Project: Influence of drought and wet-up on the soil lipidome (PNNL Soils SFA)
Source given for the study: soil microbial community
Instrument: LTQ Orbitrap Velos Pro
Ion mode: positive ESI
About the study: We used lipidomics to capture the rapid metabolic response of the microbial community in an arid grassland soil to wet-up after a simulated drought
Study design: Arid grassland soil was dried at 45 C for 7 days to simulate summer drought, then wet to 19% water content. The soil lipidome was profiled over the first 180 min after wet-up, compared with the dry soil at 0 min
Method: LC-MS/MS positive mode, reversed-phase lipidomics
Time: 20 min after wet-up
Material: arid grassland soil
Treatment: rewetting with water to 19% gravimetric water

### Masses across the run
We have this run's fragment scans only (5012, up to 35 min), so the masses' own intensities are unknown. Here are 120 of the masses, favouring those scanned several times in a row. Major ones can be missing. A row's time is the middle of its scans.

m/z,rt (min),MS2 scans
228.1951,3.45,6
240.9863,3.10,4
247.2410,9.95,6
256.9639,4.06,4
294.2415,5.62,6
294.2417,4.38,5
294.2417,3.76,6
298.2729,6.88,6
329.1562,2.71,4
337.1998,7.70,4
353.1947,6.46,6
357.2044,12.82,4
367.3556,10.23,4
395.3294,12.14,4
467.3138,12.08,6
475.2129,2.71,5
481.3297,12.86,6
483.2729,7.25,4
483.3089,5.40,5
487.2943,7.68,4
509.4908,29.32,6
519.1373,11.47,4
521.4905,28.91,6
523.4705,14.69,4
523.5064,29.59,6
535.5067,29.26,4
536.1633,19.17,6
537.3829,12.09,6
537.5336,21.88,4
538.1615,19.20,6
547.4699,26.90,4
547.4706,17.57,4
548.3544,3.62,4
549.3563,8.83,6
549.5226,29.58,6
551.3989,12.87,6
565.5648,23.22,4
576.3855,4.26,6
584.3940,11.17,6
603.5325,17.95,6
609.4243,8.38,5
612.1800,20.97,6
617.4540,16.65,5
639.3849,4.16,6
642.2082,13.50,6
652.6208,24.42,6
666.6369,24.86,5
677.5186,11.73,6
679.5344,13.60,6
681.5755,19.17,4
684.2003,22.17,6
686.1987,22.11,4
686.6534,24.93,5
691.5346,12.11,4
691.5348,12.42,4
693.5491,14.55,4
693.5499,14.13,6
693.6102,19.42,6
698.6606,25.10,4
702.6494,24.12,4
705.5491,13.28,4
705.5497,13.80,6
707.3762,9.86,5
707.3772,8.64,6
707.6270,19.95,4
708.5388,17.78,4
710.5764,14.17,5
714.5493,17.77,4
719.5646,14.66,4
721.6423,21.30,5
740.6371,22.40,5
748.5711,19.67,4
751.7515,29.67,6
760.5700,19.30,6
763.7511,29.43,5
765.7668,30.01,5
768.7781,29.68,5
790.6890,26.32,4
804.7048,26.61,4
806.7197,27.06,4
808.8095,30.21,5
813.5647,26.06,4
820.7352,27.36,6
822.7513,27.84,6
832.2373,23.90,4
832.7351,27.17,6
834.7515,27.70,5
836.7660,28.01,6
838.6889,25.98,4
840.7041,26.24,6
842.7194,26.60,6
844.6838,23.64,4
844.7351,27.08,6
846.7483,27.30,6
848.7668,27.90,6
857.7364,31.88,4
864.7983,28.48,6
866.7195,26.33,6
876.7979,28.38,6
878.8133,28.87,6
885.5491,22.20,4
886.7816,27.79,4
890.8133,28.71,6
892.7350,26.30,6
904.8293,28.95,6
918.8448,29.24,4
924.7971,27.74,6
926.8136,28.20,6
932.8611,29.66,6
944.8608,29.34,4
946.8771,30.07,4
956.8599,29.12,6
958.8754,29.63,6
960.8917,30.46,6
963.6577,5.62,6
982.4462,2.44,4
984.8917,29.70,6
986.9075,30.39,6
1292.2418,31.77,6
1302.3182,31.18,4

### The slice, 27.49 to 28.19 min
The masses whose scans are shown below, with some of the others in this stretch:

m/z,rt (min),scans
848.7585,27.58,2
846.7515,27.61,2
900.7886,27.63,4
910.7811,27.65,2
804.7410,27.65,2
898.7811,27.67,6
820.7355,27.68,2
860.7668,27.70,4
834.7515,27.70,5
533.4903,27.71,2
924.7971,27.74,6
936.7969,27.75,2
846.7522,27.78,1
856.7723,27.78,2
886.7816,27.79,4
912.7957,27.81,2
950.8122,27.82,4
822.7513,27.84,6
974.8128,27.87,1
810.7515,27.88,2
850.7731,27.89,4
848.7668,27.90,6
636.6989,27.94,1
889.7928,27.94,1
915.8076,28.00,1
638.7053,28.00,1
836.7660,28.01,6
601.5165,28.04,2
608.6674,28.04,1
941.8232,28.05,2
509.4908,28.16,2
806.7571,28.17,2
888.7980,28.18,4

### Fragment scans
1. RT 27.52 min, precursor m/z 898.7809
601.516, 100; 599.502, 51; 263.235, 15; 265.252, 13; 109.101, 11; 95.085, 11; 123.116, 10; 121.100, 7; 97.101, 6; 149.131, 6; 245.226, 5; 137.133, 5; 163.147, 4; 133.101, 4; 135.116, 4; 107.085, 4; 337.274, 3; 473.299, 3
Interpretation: triacylglycerol; TG 54:5; C57H100O6; [M+NH4]+. Only the total of carbons and double bonds is known.
Assigned peaks: 601.516 C39H69O4+ | 599.502 C39H67O4+ | 265.252 C18H33O+ | 263.235 C18H31O+ | 245.226 C18H29+ | 163.147 C12H19+ | 149.131 C11H17+ | 137.133 C10H17+ | 123.116 C9H15+ | 121.100 C9H13+ | 109.101 C8H13+ | 97.101 C7H13+ | 95.085 C7H11+

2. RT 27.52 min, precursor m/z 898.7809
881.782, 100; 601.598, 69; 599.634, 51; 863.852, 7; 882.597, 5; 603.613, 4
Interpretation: Tentative composition C57H104NO6+. (p = 0.74).
Assigned peaks: 881.782 C57H103NO5+•

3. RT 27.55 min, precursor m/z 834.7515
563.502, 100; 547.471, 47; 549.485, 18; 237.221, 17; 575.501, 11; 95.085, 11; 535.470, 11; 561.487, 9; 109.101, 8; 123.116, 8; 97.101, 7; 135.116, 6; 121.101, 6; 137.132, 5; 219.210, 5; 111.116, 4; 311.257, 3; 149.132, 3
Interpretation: Lipid: TG 49:2 (C52H96O6, [M+NH4]+).
Assigned peaks: 575.501 C37H67O4+ | 563.502 C36H67O4+ | 561.487 C36H65O4+ | 549.485 C35H65O4+ | 547.471 C35H63O4+ | 535.470 C34H63O4+ | 237.221 C16H29O+ | 219.210 C16H27+ | 137.132 C10H17+ | 135.116 C10H15+ | 123.116 C9H15+ | 121.101 C9H13+ | 111.116 C8H15+ | 109.101 C8H13+ | 97.101 C7H13+ | 95.085 C7H11+

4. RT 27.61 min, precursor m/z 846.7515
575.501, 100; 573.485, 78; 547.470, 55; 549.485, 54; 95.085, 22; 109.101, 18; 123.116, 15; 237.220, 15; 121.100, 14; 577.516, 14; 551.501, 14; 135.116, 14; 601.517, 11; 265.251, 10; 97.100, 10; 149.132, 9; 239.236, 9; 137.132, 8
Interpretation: [M+NH4]+ of TG 50:3, C53H96O6 (rule-based lipid annotation).
Assigned peaks: 601.517 C39H69O4+ | 577.516 C37H69O4+ | 575.501 C37H67O4+ | 573.485 C37H65O4+ | 551.501 C35H67O4+ | 549.485 C35H65O4+ | 547.470 C35H63O4+ | 265.251 C18H33O+ | 239.236 C16H31O+ | 237.220 C16H29O+ | 149.132 C11H17+ | 137.132 C10H17+ | 135.116 C10H15+ | 123.116 C9H15+ | 121.100 C9H13+ | 109.101 C8H13+ | 97.100 C7H13+ | 95.085 C7H11+

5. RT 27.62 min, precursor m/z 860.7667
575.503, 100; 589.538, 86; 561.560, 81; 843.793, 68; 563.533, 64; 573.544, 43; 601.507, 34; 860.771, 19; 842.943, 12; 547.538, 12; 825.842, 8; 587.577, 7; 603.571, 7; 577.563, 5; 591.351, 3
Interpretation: Composition C54H102NO6+; not identified further. (p = 0.96). Class: Glycerolipids.
Assigned peaks: 860.771 C54H102NO6+ precursor | 603.571 C40H75O3+ | 601.507 C38H67NO4+• | 589.538 C35H73O6+ | 575.503 C37H67O4+ | 573.544 C35H73O5+ | 561.560 C38H73O2+

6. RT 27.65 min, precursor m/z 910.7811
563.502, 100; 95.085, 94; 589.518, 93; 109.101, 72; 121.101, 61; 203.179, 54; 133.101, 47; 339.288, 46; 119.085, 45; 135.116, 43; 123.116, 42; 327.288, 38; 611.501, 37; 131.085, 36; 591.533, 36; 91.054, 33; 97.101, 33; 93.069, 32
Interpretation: Lipid: TG 55:6 (C58H100O6, [M+NH4]+). Only the total of carbons and double bonds is known.
Assigned peaks: 611.501 C40H67O4+ | 591.533 C38H71O4+ | 589.518 C38H69O4+ | 563.502 C36H67O4+ | 339.288 C21H39O3+ | 327.288 C20H39O3+ | 203.179 C15H23+ | 135.116 C10H15+ | 133.101 C10H13+ | 131.085 C10H11+ | 123.116 C9H15+ | 121.101 C9H13+ | 119.085 C9H11+ | 109.101 C8H13+ | 97.101 C7H13+ | 95.085 C7H11+ | 93.069 C7H9+ | 91.054 C7H7+

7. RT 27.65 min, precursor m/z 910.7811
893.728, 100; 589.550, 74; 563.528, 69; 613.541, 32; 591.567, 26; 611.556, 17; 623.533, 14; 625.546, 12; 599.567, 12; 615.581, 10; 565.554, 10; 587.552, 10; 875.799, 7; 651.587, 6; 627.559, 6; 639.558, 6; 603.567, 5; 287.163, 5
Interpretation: Tentative composition C58H104NO6+.

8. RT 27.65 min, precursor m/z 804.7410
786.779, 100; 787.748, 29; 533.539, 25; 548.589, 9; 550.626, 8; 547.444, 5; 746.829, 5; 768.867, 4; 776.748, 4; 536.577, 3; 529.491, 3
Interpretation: Tentative composition C51H98NO5+.

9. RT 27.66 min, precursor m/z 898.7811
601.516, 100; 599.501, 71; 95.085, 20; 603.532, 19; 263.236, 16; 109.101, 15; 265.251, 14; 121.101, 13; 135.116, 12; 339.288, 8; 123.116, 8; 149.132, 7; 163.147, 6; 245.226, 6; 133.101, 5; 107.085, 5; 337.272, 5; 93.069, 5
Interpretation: Lipid: TG 54:5 (C57H100O6, [M+NH4]+).
Assigned peaks: 603.532 C39H71O4+ | 601.516 C39H69O4+ | 599.501 C39H67O4+ | 339.288 C21H39O3+ | 337.272 C21H37O3+ | 265.251 C18H33O+ | 263.236 C18H31O+ | 245.226 C18H29+ | 163.147 C12H19+ | 149.132 C11H17+ | 135.116 C10H15+ | 133.101 C10H13+ | 123.116 C9H15+ | 121.101 C9H13+ | 109.101 C8H13+ | 107.085 C8H11+ | 95.085 C7H11+ | 93.069 C7H9+

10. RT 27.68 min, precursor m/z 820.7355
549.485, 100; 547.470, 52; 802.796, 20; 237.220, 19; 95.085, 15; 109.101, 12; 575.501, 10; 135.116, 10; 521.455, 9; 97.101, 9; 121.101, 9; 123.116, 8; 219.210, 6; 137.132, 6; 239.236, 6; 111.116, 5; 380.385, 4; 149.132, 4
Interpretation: triacylglycerol; TG 48:2; C51H94O6; [M+NH4]+. Sum composition; the individual chains are not resolved.
Assigned peaks: 575.501 C37H67O4+ | 549.485 C35H65O4+ | 547.470 C35H63O4+ | 521.455 C33H61O4+ | 239.236 C16H31O+ | 237.220 C16H29O+ | 219.210 C16H27+ | 149.132 C11H17+ | 137.132 C10H17+ | 135.116 C10H15+ | 123.116 C9H15+ | 121.101 C9H13+ | 111.116 C8H15+ | 109.101 C8H13+ | 97.101 C7H13+ | 95.085 C7H11+

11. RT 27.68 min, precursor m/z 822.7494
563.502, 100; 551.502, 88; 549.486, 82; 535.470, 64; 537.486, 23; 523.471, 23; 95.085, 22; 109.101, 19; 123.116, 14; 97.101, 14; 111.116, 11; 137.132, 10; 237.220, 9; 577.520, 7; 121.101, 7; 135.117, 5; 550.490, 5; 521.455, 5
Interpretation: Lipid: TG 48:1 (C51H96O6, [M+NH4]+).
Assigned peaks: 563.502 C36H67O4+ | 551.502 C35H67O4+ | 549.486 C35H65O4+ | 537.486 C34H65O4+ | 535.470 C34H63O4+ | 523.471 C33H63O4+ | 521.455 C33H61O4+ | 237.220 C16H29O+ | 137.132 C10H17+ | 135.117 C10H15+ | 123.116 C9H15+ | 121.101 C9H13+ | 111.116 C8H15+ | 109.101 C8H13+ | 97.101 C7H13+ | 95.085 C7H11+

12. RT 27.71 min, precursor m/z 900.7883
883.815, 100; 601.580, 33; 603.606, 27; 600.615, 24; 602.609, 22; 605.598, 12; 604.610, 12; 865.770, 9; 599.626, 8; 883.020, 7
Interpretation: Tentative composition C57H104NO6+. What was isolated is the M+2 isotope of that ion.

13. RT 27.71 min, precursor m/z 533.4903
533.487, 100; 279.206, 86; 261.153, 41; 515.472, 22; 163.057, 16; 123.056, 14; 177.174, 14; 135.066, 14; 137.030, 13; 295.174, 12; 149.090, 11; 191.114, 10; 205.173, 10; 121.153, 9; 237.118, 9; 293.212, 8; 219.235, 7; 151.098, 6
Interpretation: Tentative composition C35H65O3+. This scan alone may not settle the call.

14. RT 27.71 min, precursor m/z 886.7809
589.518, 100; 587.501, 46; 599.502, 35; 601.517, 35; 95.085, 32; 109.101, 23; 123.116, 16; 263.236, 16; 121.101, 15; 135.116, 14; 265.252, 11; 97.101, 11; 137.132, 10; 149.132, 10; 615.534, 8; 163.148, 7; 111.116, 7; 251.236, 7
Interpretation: Lipid: TG 53:4 (C56H100O6, [M+NH4]+).
Assigned peaks: 615.534 C40H71O4+ | 601.517 C39H69O4+ | 599.502 C39H67O4+ | 589.518 C38H69O4+ | 587.501 C38H67O4+ | 265.252 C18H33O+ | 263.236 C18H31O+ | 251.236 C17H31O+ | 163.148 C12H19+ | 149.132 C11H17+ | 137.132 C10H17+ | 135.116 C10H15+ | 123.116 C9H15+ | 121.101 C9H13+ | 111.116 C8H15+ | 109.101 C8H13+ | 97.101 C7H13+ | 95.085 C7H11+

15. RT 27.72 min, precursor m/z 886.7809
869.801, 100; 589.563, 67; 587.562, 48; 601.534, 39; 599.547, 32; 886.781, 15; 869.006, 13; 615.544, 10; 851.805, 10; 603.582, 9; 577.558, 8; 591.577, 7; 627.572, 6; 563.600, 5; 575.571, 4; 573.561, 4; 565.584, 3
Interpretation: Tentative composition C56H104NO6+. This scan alone may not settle the call.

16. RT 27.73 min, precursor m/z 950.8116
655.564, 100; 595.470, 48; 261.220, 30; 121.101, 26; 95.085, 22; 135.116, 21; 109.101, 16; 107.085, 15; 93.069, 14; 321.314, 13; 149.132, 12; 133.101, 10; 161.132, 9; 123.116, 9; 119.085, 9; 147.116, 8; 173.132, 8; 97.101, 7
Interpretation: triacylglycerol; TG 58:7; C61H104O6; [M+NH4]+.
Assigned peaks: 655.564 C43H75O4+ | 595.470 C39H63O4+ | 321.314 C22H41O+ | 261.220 C18H29O+ | 173.132 C13H17+ | 161.132 C12H17+ | 149.132 C11H17+ | 147.116 C11H15+ | 135.116 C10H15+ | 133.101 C10H13+ | 123.116 C9H15+ | 121.101 C9H13+ | 119.085 C9H11+ | 109.101 C8H13+ | 107.085 C8H11+ | 97.101 C7H13+ | 95.085 C7H11+ | 93.069 C7H9+

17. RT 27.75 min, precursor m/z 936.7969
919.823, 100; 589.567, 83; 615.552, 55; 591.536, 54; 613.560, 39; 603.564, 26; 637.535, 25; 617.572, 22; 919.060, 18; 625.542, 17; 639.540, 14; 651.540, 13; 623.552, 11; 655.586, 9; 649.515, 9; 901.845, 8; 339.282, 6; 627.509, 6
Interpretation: Tentative composition C60H106NO6+. (p = 0.88). Class: Glycerolipids.
Assigned peaks: 655.586 C40H79O6+ | 651.540 C39H73NO6+• | 649.515 C43H69O4+ | 637.535 C39H73O6+ | 625.542 C41H71NO3+• | 617.572 C40H75NO3+• | 615.552 C37H75O6+ | 591.536 C41H69NO+• | 589.567 C43H73+

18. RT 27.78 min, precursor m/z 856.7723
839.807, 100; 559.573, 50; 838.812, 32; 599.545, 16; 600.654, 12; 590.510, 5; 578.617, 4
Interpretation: Tentative composition C55H102NO5+. This scan alone may not settle the call.

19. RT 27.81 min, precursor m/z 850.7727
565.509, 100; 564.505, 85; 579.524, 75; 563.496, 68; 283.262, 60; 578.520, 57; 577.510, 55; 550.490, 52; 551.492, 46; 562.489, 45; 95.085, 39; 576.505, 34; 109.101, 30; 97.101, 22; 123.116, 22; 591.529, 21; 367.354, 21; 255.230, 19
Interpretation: Composition C53H102NO6+; not identified further. What was isolated is the M+2 isotope of that ion.

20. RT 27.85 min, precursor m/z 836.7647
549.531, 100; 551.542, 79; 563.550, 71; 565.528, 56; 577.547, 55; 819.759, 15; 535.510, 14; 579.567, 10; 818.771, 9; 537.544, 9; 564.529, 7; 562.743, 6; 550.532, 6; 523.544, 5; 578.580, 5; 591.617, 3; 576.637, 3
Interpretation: Composition C52H102NO6+; not identified further. This scan alone may not settle the call.

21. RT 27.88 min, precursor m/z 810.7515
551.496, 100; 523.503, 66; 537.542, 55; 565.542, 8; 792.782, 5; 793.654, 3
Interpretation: Tentative composition C50H100NO6+. Some main peaks are unassigned, so the spectrum may be mixed.

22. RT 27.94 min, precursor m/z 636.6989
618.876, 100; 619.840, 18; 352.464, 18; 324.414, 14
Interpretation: Likely inorganic or metal-containing ion. This scan alone may not settle the call. (p = 0.78)

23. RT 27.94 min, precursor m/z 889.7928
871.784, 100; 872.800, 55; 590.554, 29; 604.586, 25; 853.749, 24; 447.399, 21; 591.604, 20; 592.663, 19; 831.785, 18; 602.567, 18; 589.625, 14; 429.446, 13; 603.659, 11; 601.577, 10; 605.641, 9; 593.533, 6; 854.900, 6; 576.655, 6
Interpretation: Tentative composition C55H105N2O6+. This ion alone may not settle the call. (p = 0.71).
Assigned peaks: 871.784 C55H103N2O5+ loss of H2O | 853.749 C55H99NO5+• | 831.785 C53H103N2O4+ loss of C2H2O2 | 602.567 C36H76NO5+ | 591.604 C40H79O2+ | 589.625 C41H81O+ | 447.399 C33H51+

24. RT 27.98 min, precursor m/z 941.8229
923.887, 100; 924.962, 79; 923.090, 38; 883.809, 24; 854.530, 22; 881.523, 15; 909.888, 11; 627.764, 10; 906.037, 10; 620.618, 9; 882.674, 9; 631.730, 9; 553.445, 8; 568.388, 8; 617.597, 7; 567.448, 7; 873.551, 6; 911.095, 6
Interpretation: Tentative composition C59H109N2O6+. This ion alone may not settle the call.

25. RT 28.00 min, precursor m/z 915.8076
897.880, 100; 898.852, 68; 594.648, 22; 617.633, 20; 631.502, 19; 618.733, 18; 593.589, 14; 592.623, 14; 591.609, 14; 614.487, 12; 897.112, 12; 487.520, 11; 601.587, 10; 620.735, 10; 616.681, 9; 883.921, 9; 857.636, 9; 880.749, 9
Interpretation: Tentative composition C57H107N2O6+. This ion alone may not settle the call.

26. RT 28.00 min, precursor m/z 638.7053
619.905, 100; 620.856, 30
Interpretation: Likely inorganic or metal-containing ion. This scan alone may not settle the call. (p = 0.78)

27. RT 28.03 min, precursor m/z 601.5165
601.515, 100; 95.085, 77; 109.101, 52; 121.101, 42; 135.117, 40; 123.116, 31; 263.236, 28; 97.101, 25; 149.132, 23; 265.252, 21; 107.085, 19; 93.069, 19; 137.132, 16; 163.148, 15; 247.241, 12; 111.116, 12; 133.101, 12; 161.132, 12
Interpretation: Tentative composition C39H69O4+. (p = 0.85).
Assigned peaks: 601.515 C39H69O4+ precursor | 265.252 C18H33O+ | 263.236 C18H31O+ | 247.241 C18H31+ | 163.148 C12H19+ | 161.132 C12H17+ | 149.132 C11H17+ | 137.132 C10H17+ | 135.117 C10H15+ | 133.101 C10H13+ | 123.116 C9H15+ | 121.101 C9H13+ | 111.116 C8H15+ | 109.101 C8H13+ | 107.085 C8H11+ | 97.101 C7H13+ | 95.085 C7H11+ | 93.069 C7H9+

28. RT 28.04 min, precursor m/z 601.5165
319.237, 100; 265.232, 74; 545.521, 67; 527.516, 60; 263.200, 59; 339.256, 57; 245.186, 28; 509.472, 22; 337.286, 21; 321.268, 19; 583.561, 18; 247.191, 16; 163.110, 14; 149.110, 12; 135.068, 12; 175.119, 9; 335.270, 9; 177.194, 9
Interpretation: Tentative composition C39H69O4+. This scan alone may not settle the call. Some main peaks are unassigned, so the spectrum may be mixed.

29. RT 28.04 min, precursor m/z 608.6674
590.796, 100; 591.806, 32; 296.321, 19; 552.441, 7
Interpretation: Tentative composition C41H86NO+.

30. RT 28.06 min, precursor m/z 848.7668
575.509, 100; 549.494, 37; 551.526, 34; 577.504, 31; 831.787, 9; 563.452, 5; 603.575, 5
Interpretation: Tentative composition C53H102NO6+. (p = 0.83). Class: Glycerolipids.
Assigned peaks: 577.504 C36H67NO4+•

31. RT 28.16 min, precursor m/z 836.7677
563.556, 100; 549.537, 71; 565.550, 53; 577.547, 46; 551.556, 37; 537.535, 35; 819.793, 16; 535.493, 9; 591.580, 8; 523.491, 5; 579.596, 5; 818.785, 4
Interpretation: Composition C52H102NO6+; not identified further. This scan alone may not settle the call.

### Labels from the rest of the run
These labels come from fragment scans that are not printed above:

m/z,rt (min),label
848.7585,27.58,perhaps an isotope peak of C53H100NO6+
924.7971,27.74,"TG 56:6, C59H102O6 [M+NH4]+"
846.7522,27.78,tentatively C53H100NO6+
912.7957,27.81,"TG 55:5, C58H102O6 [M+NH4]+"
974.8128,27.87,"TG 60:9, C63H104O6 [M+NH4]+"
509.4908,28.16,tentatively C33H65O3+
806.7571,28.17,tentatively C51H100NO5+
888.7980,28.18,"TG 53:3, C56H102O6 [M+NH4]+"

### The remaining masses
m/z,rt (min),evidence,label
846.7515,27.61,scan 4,"TG 50:3, C53H96O6 [M+NH4]+"
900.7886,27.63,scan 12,perhaps an isotope peak of C57H104NO6+
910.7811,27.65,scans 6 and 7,"TG 55:6, C58H100O6 [M+NH4]+"
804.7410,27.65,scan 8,tentatively C51H98NO5+
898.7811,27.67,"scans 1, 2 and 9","TG 54:5, C57H100O6 [M+NH4]+"
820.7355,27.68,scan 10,"TG 48:2, C51H94O6 [M+NH4]+"
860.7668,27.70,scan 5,C54H102NO6+
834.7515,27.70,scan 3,"TG 49:2, C52H96O6 [M+NH4]+"
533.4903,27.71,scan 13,tentatively C35H65O3+
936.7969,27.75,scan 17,tentatively C60H106NO6+
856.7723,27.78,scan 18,tentatively C55H102NO5+
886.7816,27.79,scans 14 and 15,"TG 53:4, C56H100O6 [M+NH4]+"
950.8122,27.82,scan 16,"TG 58:7, C61H104O6 [M+NH4]+"
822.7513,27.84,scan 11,"TG 48:1, C51H96O6 [M+NH4]+"
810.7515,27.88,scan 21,tentatively C50H100NO6+ (the spectrum may be mixed)
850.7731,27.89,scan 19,perhaps an isotope peak of C53H102NO6+
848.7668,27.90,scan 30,tentatively C53H102NO6+
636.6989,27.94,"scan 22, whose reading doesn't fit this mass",unknown
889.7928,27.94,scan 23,tentatively C55H105N2O6+
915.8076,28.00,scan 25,tentatively C57H107N2O6+
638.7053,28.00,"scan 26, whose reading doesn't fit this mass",unknown
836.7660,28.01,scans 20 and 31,probably C52H102NO6+
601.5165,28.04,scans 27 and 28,tentatively C39H69O4+
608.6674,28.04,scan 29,tentatively C41H86NO+
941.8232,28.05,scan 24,tentatively C59H109N2O6+